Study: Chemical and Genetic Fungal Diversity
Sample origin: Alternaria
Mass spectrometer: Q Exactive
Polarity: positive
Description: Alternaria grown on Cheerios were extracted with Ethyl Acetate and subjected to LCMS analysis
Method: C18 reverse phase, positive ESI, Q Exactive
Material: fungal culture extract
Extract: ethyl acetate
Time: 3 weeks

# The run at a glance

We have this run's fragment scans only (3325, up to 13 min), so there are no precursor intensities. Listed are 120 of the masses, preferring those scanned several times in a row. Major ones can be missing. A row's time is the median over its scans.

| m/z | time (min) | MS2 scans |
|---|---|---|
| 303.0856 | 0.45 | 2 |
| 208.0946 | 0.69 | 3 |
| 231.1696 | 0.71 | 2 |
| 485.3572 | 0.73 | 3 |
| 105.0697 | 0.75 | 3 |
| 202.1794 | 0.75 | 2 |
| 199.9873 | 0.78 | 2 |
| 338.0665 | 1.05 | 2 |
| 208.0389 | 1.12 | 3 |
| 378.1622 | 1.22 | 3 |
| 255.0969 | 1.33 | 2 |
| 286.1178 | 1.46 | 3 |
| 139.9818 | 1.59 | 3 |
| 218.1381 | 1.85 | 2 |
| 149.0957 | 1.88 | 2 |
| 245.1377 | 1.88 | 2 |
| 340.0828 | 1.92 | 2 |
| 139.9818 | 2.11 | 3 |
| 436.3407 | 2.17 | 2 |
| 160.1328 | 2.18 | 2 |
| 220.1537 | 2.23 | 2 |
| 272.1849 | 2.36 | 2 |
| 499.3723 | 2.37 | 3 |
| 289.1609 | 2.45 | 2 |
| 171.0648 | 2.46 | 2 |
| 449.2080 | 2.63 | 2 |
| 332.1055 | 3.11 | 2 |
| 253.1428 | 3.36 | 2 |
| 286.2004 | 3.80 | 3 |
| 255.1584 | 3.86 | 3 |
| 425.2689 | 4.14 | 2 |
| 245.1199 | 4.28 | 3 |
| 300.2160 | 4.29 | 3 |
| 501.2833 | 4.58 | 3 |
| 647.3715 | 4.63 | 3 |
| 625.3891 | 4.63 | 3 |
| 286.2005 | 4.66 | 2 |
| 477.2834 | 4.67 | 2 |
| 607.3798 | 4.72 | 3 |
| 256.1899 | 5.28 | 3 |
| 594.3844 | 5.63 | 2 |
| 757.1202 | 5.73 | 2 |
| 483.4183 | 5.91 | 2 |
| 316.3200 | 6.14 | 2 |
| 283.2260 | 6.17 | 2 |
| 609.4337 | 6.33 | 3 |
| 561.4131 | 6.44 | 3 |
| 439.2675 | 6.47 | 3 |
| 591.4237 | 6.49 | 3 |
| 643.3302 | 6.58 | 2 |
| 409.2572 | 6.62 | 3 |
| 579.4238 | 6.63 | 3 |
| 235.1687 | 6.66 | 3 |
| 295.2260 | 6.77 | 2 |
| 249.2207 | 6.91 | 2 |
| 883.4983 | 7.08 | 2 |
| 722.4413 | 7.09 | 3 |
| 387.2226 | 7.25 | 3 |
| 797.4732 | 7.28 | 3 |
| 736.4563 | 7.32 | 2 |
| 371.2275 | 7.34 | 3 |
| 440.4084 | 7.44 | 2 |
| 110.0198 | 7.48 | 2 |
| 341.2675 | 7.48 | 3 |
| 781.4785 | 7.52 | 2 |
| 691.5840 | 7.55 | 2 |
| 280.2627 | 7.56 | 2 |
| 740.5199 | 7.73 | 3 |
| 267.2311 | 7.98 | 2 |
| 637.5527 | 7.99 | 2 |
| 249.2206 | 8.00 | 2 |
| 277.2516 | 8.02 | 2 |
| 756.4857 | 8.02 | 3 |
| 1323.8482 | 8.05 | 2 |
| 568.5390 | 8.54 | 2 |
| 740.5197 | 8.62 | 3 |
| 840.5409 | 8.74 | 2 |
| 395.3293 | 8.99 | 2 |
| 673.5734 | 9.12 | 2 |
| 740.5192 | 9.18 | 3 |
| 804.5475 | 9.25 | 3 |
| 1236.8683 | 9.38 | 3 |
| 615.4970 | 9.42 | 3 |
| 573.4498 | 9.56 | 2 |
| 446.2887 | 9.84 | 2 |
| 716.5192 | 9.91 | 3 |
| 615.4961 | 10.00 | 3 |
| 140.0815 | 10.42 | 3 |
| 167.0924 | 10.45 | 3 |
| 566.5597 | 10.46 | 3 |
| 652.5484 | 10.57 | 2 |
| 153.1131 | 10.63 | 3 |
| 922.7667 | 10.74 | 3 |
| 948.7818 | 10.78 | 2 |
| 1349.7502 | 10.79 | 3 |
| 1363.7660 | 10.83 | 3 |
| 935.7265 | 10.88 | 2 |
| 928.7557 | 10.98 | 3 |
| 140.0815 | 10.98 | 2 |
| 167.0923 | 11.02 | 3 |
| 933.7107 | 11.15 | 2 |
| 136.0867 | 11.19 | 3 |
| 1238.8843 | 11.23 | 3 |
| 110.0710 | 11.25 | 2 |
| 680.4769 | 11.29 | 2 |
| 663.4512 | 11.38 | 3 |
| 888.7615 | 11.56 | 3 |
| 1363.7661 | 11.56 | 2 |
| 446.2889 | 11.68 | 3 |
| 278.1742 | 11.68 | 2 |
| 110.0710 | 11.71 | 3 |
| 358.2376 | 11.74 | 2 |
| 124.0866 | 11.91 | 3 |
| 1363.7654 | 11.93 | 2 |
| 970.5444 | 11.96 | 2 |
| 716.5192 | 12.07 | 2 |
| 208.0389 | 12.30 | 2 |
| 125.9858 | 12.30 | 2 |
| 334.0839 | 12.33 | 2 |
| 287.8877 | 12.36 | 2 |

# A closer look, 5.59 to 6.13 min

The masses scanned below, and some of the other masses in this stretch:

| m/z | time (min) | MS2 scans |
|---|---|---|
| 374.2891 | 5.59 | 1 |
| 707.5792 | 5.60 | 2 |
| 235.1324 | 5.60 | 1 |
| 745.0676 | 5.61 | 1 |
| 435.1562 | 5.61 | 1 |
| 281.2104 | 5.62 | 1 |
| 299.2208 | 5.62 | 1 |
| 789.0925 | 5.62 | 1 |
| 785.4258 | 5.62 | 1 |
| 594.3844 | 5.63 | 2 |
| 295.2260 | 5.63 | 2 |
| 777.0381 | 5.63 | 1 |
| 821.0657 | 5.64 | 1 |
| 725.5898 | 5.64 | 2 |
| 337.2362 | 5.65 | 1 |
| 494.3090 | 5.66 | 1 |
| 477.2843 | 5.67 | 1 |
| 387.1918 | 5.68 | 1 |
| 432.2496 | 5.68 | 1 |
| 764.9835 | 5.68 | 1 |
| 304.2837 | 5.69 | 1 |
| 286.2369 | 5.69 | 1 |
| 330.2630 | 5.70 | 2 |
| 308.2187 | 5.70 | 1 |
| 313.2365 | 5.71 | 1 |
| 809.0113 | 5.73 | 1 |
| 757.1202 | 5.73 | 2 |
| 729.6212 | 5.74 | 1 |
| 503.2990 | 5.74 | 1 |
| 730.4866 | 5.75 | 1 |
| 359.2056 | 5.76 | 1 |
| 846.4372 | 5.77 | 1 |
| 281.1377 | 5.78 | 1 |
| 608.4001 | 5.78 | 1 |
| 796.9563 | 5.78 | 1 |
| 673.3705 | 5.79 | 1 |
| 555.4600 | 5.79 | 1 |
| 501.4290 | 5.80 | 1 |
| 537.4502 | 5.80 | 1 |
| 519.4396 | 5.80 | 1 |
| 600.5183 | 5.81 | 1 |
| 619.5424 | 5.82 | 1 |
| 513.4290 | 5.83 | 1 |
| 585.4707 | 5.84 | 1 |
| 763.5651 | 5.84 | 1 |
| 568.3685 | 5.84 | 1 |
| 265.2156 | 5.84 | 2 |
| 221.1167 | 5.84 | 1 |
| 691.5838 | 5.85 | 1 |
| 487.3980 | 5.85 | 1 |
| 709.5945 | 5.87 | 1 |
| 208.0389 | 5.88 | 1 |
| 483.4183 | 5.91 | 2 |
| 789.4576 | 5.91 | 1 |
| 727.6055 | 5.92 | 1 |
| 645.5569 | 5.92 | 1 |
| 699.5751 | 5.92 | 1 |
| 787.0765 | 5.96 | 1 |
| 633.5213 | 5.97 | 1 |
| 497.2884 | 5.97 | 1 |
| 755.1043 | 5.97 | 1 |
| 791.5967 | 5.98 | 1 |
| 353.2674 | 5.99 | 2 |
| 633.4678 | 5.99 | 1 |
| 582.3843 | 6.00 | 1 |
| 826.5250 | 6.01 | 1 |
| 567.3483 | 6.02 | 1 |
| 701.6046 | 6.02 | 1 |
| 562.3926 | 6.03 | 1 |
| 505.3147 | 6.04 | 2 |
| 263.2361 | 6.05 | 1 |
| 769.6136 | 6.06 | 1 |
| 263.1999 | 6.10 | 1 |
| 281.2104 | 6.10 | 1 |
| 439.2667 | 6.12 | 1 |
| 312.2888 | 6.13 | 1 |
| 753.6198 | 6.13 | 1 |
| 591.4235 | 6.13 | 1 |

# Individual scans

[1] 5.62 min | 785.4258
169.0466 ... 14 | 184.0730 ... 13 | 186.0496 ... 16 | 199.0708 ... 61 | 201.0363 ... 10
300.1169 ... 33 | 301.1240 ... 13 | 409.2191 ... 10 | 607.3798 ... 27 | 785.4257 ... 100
No annotation.

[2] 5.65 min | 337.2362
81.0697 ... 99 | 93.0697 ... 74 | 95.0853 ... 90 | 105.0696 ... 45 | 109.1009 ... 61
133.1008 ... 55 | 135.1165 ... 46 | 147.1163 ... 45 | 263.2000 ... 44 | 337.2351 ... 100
Composition C20H33O4+; not identified further. Confidence 1.00.
Peak assignments: m/z 81.0697 C6H9+; m/z 93.0697 C7H9+; m/z 95.0853 C7H11+; m/z 105.0696 C8H9+; m/z 109.1009 C8H13+; m/z 133.1008 C10H13+; m/z 135.1165 C10H15+; m/z 147.1163 C11H15+; m/z 263.2000 C17H27O2+ (loss of C3H6O2); m/z 337.2351 C20H33O4+ precursor

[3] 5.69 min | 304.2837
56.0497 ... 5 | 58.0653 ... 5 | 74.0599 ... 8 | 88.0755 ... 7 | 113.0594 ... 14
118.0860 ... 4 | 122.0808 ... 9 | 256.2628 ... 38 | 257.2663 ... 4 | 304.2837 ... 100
Composition C17H38NO3+; not identified further. Confidence 0.99. Class: Organonitrogen compounds.
Peak assignments: m/z 56.0497 C3H6N+; m/z 58.0653 C3H8N+; m/z 74.0599 C3H8NO+; m/z 88.0755 C4H10NO+; m/z 113.0594 C6H9O2+; m/z 118.0860 C5H12NO2+; m/z 122.0808 C4H12NO3+; m/z 256.2628 C16H34NO+ (loss of CH4O2); m/z 304.2837 C17H38NO3+ precursor

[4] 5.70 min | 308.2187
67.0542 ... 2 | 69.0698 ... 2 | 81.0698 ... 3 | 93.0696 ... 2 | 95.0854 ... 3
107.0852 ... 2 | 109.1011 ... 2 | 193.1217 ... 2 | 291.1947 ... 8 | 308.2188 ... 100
Likely formula C16H31NO3 ([M+Na]+, ion C16H31NNaO3+). Confidence 0.81. Class: Carboxylic acids and derivatives. This ion alone may not settle the call.
Peak assignments: m/z 67.0542 C5H7+; m/z 69.0698 C5H9+; m/z 81.0698 C6H9+; m/z 93.0696 C7H9+; m/z 95.0854 C7H11+; m/z 107.0852 C8H11+; m/z 109.1011 C8H13+; m/z 308.2188 C16H31NNaO3+ precursor

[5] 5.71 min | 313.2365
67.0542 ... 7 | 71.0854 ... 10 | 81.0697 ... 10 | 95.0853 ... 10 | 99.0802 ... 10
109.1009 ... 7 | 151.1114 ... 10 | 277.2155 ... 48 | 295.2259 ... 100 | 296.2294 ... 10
Level 3: related to FA 18:2;O, with +O (+15.9949 Da). That gives C18H32O4 ([M+H]+). Treat the relationship as a lead only.
Peak assignments: m/z 81.0697 C6H9+; m/z 95.0853 C7H11+; m/z 99.0802 C6H11O+; m/z 109.1009 C8H13+; m/z 151.1114 C10H15O+; m/z 277.2155 C18H29O2+ (loss of 2 H2O); m/z 295.2259 C18H31O3+ (loss of H2O)

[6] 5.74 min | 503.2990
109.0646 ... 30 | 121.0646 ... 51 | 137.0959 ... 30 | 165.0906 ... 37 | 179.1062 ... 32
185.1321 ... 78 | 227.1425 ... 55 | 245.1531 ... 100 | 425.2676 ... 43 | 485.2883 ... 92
Composition C29H43O7+; not identified further. Confidence 0.99.
Peak assignments: m/z 109.0646 C7H9O+; m/z 121.0646 C8H9O+; m/z 137.0959 C9H13O+; m/z 165.0906 C10H13O2+; m/z 179.1062 C11H15O2+; m/z 185.1321 C14H17+; m/z 227.1425 C16H19O+; m/z 245.1531 C16H21O2+; m/z 425.2676 C27H37O4+ (loss of C2H6O3); m/z 485.2883 C29H41O6+ (loss of H2O)

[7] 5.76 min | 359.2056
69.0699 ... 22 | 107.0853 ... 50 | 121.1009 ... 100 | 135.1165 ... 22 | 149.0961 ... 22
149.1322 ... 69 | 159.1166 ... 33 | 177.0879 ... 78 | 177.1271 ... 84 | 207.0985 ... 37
Likely formula C18H30O7 ([M+H]+, ion C18H31O7+). Confidence 0.90.
Peak assignments: m/z 69.0699 C5H9+; m/z 107.0853 C8H11+; m/z 135.1165 C10H15+; m/z 149.0961 C10H13O+; m/z 149.1322 C11H17+; m/z 159.1166 C12H15+; m/z 177.1271 C12H17O+

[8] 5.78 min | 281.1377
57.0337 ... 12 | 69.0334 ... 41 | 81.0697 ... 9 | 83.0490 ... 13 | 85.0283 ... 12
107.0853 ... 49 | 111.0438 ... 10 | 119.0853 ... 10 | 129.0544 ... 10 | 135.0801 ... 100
Composition C15H21O5+; not identified further. Confidence 1.00.
Peak assignments: m/z 57.0337 C3H5O+; m/z 69.0334 C4H5O+; m/z 81.0697 C6H9+; m/z 83.0490 C5H7O+; m/z 85.0283 C4H5O2+; m/z 107.0853 C8H11+; m/z 111.0438 C6H7O2+; m/z 119.0853 C9H11+; m/z 129.0544 C6H9O3+; m/z 135.0801 C9H11O+
Possible structures for C15H22O6 [M+H-H2O]+ (probability): Cc1ccc(C2OC(CO)C(O)C(C(O)CO)O2)cc1C, p=27%; Cc1ccc(C2OCC(O)C(C(O)C(O)CO)O2)cc1C, p=9%; Cc1ccc(C2OCC(O)C(C(O)C(O)CO)O2)c(C)c1, p=7%; something else, p=57%

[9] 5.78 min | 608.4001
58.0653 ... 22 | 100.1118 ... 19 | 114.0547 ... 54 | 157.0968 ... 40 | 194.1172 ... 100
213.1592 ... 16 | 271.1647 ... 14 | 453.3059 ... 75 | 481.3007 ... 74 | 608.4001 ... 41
Likely formula C31H53N5O7 ([M+H]+, ion C31H54N5O7+). Confidence 1.00. Class: Peptidomimetics.
Peak assignments: m/z 58.0653 C3H8N+; m/z 100.1118 C6H14N+; m/z 114.0547 C5H8NO2+; m/z 157.0968 C7H13N2O2+; m/z 194.1172 C11H16NO2+; m/z 213.1592 C11H21N2O2+; m/z 271.1647 C13H23N2O4+; m/z 453.3059 C23H41N4O5+; m/z 481.3007 C24H41N4O6+; m/z 608.4001 C31H54N5O7+ precursor
Possible structures for C31H53N5O7 [M+H]+ (probability): CCC(C)C1NC(=O)C2CCCN2C(=O)C(C(C)CC)OC(=O)CCNC(=O)C(C)N(C)C(=O)C(C(C)CC)N(C)C1=O, p=7%; CCC(C)C1N=C(O)C2CCCN2C(=O)C(CC(C)C)OC(=O)CCN=C(O)C(C)N(C)C(=O)C(C(C)CC)N(C)C1=O, p=6%; something else, p=87%

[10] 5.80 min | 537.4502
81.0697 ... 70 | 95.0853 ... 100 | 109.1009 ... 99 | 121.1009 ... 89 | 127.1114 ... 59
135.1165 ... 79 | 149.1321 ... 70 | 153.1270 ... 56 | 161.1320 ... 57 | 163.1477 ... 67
Tentative composition C33H61O5+. This ion alone may not settle the call. Confidence 0.75.
Peak assignments: m/z 81.0697 C6H9+; m/z 95.0853 C7H11+; m/z 109.1009 C8H13+; m/z 127.1114 C8H15O+; m/z 135.1165 C10H15+; m/z 149.1321 C11H17+; m/z 153.1270 C10H17O+; m/z 161.1320 C12H17+; m/z 163.1477 C12H19+

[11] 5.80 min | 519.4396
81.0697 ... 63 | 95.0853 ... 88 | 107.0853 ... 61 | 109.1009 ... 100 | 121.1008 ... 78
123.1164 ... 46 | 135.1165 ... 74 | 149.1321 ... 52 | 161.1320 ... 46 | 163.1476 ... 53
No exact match. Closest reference: Panaxatriol, CC1(C)CCCC(C)(C2CCC3(C)C2C(O)CC2C4(C)CCC(O)C(C)(C)C4C(O)CC23C)O1 ([M+H]+ 477.3938), shifted by +42.0470 (+C3H6). That gives C33H58O4 ([M+H]+). The link is tentative.
Peak assignments: m/z 81.0697 C6H9+; m/z 95.0853 C7H11+; m/z 107.0853 C8H11+; m/z 109.1009 C8H13+; m/z 123.1164 C9H15+; m/z 135.1165 C10H15+; m/z 149.1321 C11H17+; m/z 161.1320 C12H17+; m/z 163.1476 C12H19+

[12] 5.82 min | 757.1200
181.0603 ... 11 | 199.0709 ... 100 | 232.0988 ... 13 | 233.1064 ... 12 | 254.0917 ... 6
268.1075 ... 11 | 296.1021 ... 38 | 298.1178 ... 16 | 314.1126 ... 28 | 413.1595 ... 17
[M+H]+ of C32H32N6O8S4. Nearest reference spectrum Verticillin D, CC(O)C12SSC3(C(=O)N1C)C(O)C1(C45c6ccccc6NC4N4C(=O)C6(C(C)O)SSC4(C(=O)N6C)C5O)c4ccccc4NC1N3C2=O; the fit is partial, so an isomer is as likely.

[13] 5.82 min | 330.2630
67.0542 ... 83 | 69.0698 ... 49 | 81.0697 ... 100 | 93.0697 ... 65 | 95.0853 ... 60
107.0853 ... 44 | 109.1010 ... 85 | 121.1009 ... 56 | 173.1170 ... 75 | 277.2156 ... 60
Comes out with scan 5, and the two masses fit one molecule, C18H32O4, as [M+H]+ there and [M+NH4]+ here. The ion is then C18H36NO4+.
Peak assignments: m/z 67.0542 C5H7+; m/z 69.0698 C5H9+; m/z 81.0697 C6H9+; m/z 93.0697 C7H9+; m/z 95.0853 C7H11+; m/z 107.0853 C8H11+; m/z 109.1010 C8H13+; m/z 173.1170 C9H17O3+; m/z 277.2156 C18H29O2+ (loss of 2 H2O + NH3)

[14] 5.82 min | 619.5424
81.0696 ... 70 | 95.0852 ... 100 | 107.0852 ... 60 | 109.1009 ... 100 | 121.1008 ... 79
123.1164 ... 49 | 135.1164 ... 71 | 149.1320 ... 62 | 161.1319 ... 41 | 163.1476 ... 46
The ion is best explained as C43H71O2+.
Peak assignments: m/z 81.0696 C6H9+; m/z 95.0852 C7H11+; m/z 107.0852 C8H11+; m/z 109.1009 C8H13+; m/z 123.1164 C9H15+; m/z 135.1164 C10H15+; m/z 149.1320 C11H17+; m/z 161.1319 C12H17+; m/z 163.1476 C12H19+

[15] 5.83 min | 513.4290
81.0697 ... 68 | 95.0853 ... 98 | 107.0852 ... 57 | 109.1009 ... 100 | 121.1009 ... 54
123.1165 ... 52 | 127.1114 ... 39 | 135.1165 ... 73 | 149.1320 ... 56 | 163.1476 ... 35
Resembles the [M+H]+ spectrum of Uvaol (CC1CCC2(CO)CCC3(C)C(=CCC4C5(C)CCC(O)C(C)(C)C5CCC43C)C2C1C, m/z 443.3884); the precursor differs by +C4H6O. Formula C34H56O3, [M+H]+.
Peak assignments: m/z 81.0697 C6H9+; m/z 95.0853 C7H11+; m/z 107.0852 C8H11+; m/z 109.1009 C8H13+; m/z 123.1165 C9H15+; m/z 127.1114 C8H15O+; m/z 135.1165 C10H15+; m/z 149.1320 C11H17+; m/z 163.1476 C12H19+

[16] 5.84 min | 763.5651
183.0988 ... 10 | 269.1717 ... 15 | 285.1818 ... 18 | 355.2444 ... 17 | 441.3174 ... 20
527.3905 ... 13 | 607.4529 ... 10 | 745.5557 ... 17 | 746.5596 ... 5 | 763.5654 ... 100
Losses from the precursor: H2O to 745.5557.

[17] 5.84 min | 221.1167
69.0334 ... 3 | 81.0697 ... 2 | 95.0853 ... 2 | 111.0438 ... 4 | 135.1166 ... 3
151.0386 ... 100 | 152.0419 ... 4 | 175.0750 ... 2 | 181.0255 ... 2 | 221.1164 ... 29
Composition C13H17O3+; not identified further. Confidence 0.99.
Peak assignments: m/z 151.0386 C8H7O3+ (loss of C5H10); m/z 221.1164 C13H17O3+ precursor

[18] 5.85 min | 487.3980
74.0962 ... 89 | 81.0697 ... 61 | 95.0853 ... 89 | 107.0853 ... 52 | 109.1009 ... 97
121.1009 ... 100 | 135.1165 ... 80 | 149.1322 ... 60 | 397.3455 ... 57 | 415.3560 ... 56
Likely formula C28H54O6 ([M+H]+, ion C28H55O6+). Confidence 0.91. Class: Prenol lipids.
Peak assignments: m/z 81.0697 C6H9+; m/z 95.0853 C7H11+; m/z 107.0853 C8H11+; m/z 109.1009 C8H13+; m/z 135.1165 C10H15+; m/z 149.1322 C11H17+; m/z 397.3455 C28H45O+; m/z 415.3560 C28H47O2+

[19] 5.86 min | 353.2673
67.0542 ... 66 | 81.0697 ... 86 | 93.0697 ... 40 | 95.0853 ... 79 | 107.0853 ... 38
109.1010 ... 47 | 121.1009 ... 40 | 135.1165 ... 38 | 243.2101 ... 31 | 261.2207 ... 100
Lipid MG 18:3 (C21H36O4, [M+H]+); chains and positions are not fixed. Confidence 0.93.
Peak assignments: m/z 67.0542 C5H7+; m/z 81.0697 C6H9+; m/z 93.0697 C7H9+; m/z 95.0853 C7H11+; m/z 107.0853 C8H11+; m/z 109.1010 C8H13+; m/z 135.1165 C10H15+; m/z 243.2101 C18H27+; m/z 261.2207 C18H29O+ (loss of C3H8O3)

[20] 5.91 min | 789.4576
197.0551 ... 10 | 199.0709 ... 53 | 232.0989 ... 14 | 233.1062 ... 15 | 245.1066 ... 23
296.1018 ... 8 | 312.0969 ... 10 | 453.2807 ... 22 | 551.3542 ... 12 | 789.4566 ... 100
No annotation.

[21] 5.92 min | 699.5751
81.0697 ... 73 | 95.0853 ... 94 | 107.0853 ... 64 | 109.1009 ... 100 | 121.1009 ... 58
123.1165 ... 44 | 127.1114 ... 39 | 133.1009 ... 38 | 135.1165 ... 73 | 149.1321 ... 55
Candidate ion formulas, none certain: C41H79O8+, score 0.86. If right, neutral C41H78O8, [M+H]+. If C41H79O8+: peaks explained: 149.1321 C11H17+, 135.1165 C10H15+, 133.1009 C10H13+, 127.1114 C8H15O+, 123.1165 C9H15+, 109.1009 C8H13+, 107.0853 C8H11+, 95.0853 C7H11+, 81.0697 C6H9+.

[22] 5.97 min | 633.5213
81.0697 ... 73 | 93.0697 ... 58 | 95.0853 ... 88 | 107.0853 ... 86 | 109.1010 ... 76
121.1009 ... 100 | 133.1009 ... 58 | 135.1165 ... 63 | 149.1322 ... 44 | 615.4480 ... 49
Small ions: 149.1322 C11H17+, 135.1165 C10H15+, 133.1009 C10H13+, 109.1010 C8H13+, 107.0853 C8H11+, 95.0853 C7H11+, 93.0697 C7H9+, 81.0697 C6H9+. Candidate ion formulas, none certain: C43H69O3+, score 0.50.

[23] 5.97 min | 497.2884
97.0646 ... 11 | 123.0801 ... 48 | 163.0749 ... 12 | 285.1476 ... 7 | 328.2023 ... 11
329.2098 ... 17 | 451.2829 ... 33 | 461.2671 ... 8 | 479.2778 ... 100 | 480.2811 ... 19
Composition C30H41O6+; not identified further. Confidence 1.00.
Peak assignments: m/z 97.0646 C6H9O+; m/z 123.0801 C8H11O+; m/z 163.0749 C10H11O2+; m/z 285.1476 C18H21O3+; m/z 328.2023 C21H28O3+•; m/z 329.2098 C21H29O3+; m/z 451.2829 C29H39O4+ (loss of CH2O2); m/z 461.2671 C30H37O4+ (loss of 2 H2O); m/z 479.2778 C30H39O5+ (loss of H2O)

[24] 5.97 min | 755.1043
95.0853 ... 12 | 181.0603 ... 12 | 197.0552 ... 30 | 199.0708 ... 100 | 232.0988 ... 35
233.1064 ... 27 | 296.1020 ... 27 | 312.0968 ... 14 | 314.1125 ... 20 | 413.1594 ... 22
Small ions: 95.0853 C7H11+.

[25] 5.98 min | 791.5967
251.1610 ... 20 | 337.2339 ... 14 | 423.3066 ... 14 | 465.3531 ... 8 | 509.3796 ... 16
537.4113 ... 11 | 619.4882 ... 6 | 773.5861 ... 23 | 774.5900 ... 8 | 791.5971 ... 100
Losses from the precursor: H2O to 773.5861.

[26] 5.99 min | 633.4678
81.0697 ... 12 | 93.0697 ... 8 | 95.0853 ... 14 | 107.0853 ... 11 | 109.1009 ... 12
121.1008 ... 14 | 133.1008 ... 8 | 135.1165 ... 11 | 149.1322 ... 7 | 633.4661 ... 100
Small ions: 149.1322 C11H17+, 135.1165 C10H15+, 133.1008 C10H13+, 109.1009 C8H13+, 107.0853 C8H11+, 95.0853 C7H11+, 93.0697 C7H9+, 81.0697 C6H9+.

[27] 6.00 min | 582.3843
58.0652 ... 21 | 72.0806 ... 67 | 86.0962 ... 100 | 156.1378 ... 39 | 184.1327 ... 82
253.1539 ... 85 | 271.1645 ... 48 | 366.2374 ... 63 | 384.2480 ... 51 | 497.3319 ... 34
Small ions: 156.1378 C9H18NO+, 86.0962 C5H12N+, 72.0806 C4H10N+, 58.0652 C3H8N+. Possible markers: 86.0962 (leucine or isoleucine immonium).

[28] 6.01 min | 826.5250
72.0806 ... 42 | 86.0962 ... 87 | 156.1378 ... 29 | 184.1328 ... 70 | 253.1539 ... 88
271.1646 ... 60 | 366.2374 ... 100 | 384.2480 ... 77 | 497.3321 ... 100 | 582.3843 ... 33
Small ions: 156.1378 C9H18NO+, 86.0962 C5H12N+, 72.0806 C4H10N+. Possible markers: 86.0962 (leucine or isoleucine immonium).

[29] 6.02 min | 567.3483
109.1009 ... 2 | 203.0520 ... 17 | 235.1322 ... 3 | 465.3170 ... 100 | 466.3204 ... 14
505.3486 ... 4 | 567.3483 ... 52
Candidate ion formulas, none certain: C35H51O4S+, score 0.81. If C35H51O4S+: fragments: 465.3170 C31H45OS+, 203.0520 C12H11OS+.

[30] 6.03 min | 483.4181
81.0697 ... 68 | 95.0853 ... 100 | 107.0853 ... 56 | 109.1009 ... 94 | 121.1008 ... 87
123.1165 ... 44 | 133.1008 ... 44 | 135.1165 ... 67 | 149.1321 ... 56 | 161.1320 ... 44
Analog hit: Protopanaxadiol | CC(C)=CCCC(C)(O)C1CCC2(C)C1C(O)CC1C3(C)CCC(O)C(C)(C)C3CCC12C | [M+H-2H2O]+ | delta +58.0419 | +C3H6O. Ion formula C33H55O2+. The link is tentative.
Peak assignments: m/z 81.0697 C6H9+; m/z 95.0853 C7H11+; m/z 107.0853 C8H11+; m/z 109.1009 C8H13+; m/z 123.1165 C9H15+; m/z 133.1008 C10H13+; m/z 135.1165 C10H15+; m/z 149.1321 C11H17+; m/z 161.1320 C12H17+

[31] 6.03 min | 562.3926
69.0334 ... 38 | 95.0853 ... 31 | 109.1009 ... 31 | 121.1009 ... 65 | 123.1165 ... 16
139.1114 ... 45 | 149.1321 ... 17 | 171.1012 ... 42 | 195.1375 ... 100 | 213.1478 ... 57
Candidate ion formulas, none certain: C29H56NO9+, score 0.70. If C29H56NO9+: assigned product ions: 213.1478 C12H21O3+, 195.1375 C12H19O2+, 171.1012 C9H15O3+, 149.1321 C11H17+, 139.1114 C9H15O+, 123.1165 C9H15+, 109.1009 C8H13+, 95.0853 C7H11+, 69.0334 C4H5O+.

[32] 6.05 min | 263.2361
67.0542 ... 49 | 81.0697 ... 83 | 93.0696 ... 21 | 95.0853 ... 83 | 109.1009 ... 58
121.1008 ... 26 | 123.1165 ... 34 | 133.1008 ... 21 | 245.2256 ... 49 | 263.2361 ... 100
Composition C18H31O+; not identified further. Confidence 1.00. Class: Fatty Acyls.
Peak assignments: m/z 67.0542 C5H7+; m/z 81.0697 C6H9+; m/z 93.0696 C7H9+; m/z 95.0853 C7H11+; m/z 109.1009 C8H13+; m/z 123.1165 C9H15+; m/z 133.1008 C10H13+; m/z 245.2256 C18H29+ (loss of H2O); m/z 263.2361 C18H31O+ precursor

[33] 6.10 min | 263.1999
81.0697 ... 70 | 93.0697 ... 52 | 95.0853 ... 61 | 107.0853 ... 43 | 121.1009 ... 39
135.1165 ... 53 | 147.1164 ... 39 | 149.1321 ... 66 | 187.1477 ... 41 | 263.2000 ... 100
Composition C17H27O2+; not identified further. Confidence 1.00.
Peak assignments: m/z 81.0697 C6H9+; m/z 93.0697 C7H9+; m/z 95.0853 C7H11+; m/z 107.0853 C8H11+; m/z 135.1165 C10H15+; m/z 147.1164 C11H15+; m/z 149.1321 C11H17+; m/z 187.1477 C14H19+ (loss of C3H8O2); m/z 263.2000 C17H27O2+ precursor

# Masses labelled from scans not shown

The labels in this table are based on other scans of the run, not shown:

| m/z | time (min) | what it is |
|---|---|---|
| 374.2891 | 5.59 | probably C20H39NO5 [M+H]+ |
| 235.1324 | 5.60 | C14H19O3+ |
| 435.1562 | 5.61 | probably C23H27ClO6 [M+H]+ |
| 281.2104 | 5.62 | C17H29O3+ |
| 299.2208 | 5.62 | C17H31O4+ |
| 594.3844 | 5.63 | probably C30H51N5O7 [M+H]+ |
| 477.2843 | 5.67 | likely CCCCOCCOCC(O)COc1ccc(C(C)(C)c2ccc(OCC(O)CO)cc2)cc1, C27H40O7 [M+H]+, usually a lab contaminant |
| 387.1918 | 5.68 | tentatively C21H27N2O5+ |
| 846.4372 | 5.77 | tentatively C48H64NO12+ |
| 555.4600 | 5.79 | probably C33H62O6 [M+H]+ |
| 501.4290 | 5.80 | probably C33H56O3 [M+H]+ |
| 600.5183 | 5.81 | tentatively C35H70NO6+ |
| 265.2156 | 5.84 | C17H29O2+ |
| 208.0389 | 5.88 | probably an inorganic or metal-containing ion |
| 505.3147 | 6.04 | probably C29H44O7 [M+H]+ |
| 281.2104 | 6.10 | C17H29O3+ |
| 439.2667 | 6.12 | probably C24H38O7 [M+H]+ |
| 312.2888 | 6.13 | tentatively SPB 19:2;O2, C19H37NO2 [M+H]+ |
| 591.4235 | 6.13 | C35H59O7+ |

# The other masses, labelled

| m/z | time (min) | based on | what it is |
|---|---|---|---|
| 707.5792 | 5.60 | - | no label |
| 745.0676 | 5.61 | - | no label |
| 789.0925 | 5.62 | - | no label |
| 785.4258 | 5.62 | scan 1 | no label |
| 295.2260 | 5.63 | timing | probably [M+H-H2O]+ of the molecule that gives 313.2365 (C18H32O4) |
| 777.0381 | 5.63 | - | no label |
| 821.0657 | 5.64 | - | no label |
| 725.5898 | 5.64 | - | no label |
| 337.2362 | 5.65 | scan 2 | C20H33O4+ |
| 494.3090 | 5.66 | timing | probably [M+NH4]+ of the molecule that gives 477.2843 (C27H40O7), usually a lab contaminant |
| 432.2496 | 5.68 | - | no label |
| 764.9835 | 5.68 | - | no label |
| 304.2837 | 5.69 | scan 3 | C17H38NO3+ |
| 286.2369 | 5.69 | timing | probably [M+H]+ of the molecule that gives 308.2187 (C16H31NO3) |
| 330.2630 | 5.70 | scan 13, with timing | probably [M+NH4]+ of the molecule that gives 313.2365 (C18H32O4) |
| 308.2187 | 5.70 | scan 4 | probably C16H31NO3 [M+Na]+ |
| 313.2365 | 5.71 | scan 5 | probably C18H32O4 [M+H]+ |
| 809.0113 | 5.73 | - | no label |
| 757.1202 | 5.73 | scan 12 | tentatively Verticillin D or an isomer, C32H32N6O8S4 [M+H]+ |
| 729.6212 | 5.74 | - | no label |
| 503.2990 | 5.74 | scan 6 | C29H43O7+ |
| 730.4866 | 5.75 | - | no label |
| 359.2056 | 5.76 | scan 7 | probably C18H30O7 [M+H]+ |
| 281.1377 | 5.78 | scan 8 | C15H21O5+ |
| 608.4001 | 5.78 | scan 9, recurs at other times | probably C31H53N5O7 [M+H]+ (perhaps background, or a peak's tail) |
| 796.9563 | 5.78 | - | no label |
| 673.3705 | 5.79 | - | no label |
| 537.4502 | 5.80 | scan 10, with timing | probably [M+H-H2O]+ of the molecule that gives 555.4600 (C33H62O6) |
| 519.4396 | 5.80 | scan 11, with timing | probably [M+H-2H2O]+ of the molecule that gives 555.4600 (C33H62O6) |
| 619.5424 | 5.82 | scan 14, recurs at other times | C43H71O2+ (perhaps background, or a peak's tail) |
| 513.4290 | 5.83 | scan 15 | probably C34H56O3 [M+H]+ |
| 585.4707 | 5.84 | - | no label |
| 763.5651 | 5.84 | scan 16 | no label |
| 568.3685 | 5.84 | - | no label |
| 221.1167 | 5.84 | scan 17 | C13H17O3+ |
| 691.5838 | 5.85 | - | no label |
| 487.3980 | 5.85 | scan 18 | probably C28H54O6 [M+H]+ |
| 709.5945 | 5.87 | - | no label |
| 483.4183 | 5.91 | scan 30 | C33H55O2+ |
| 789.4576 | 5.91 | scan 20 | no label |
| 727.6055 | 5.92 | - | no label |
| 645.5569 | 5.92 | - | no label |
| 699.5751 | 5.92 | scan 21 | no label |
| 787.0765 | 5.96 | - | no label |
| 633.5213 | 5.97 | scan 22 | no label |
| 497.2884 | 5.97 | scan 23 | C30H41O6+ |
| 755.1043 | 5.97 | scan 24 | no label |
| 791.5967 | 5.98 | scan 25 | no label |
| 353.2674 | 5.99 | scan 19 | MG 18:3, C21H36O4 [M+H]+ |
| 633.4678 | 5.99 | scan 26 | no label |
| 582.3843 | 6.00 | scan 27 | no label |
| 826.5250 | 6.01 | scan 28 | no label |
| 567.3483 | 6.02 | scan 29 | no label |
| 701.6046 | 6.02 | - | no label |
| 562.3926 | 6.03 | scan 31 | no label |
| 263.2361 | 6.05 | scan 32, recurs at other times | C18H31O+ (perhaps background, or a peak's tail) |
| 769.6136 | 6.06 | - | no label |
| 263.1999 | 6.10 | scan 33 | C17H27O2+ |
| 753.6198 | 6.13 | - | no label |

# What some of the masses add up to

- At 5.67 min, 2 masses probably come from one molecule, likely CCCCOCCOCC(O)COc1ccc(C(C)(C)c2ccc(OCC(O)CO)cc2)cc1 (C27H40O7), usually a lab contaminant: 477.2843 [M+H]+ and 494.3090 [M+NH4]+.
- At 5.70 min, 2 masses probably come from one molecule, C16H31NO3: 308.2187 [M+Na]+ and 286.2369 [M+H]+.
- At 5.71 min, 3 masses probably come from one molecule, C18H32O4: 313.2365 [M+H]+, 330.2630 [M+NH4]+ and 295.2260 [M+H-H2O]+.
- At 5.79 min, 3 masses probably come from one molecule, C33H62O6: 555.4600 [M+H]+, 537.4502 [M+H-H2O]+ and 519.4396 [M+H-2H2O]+.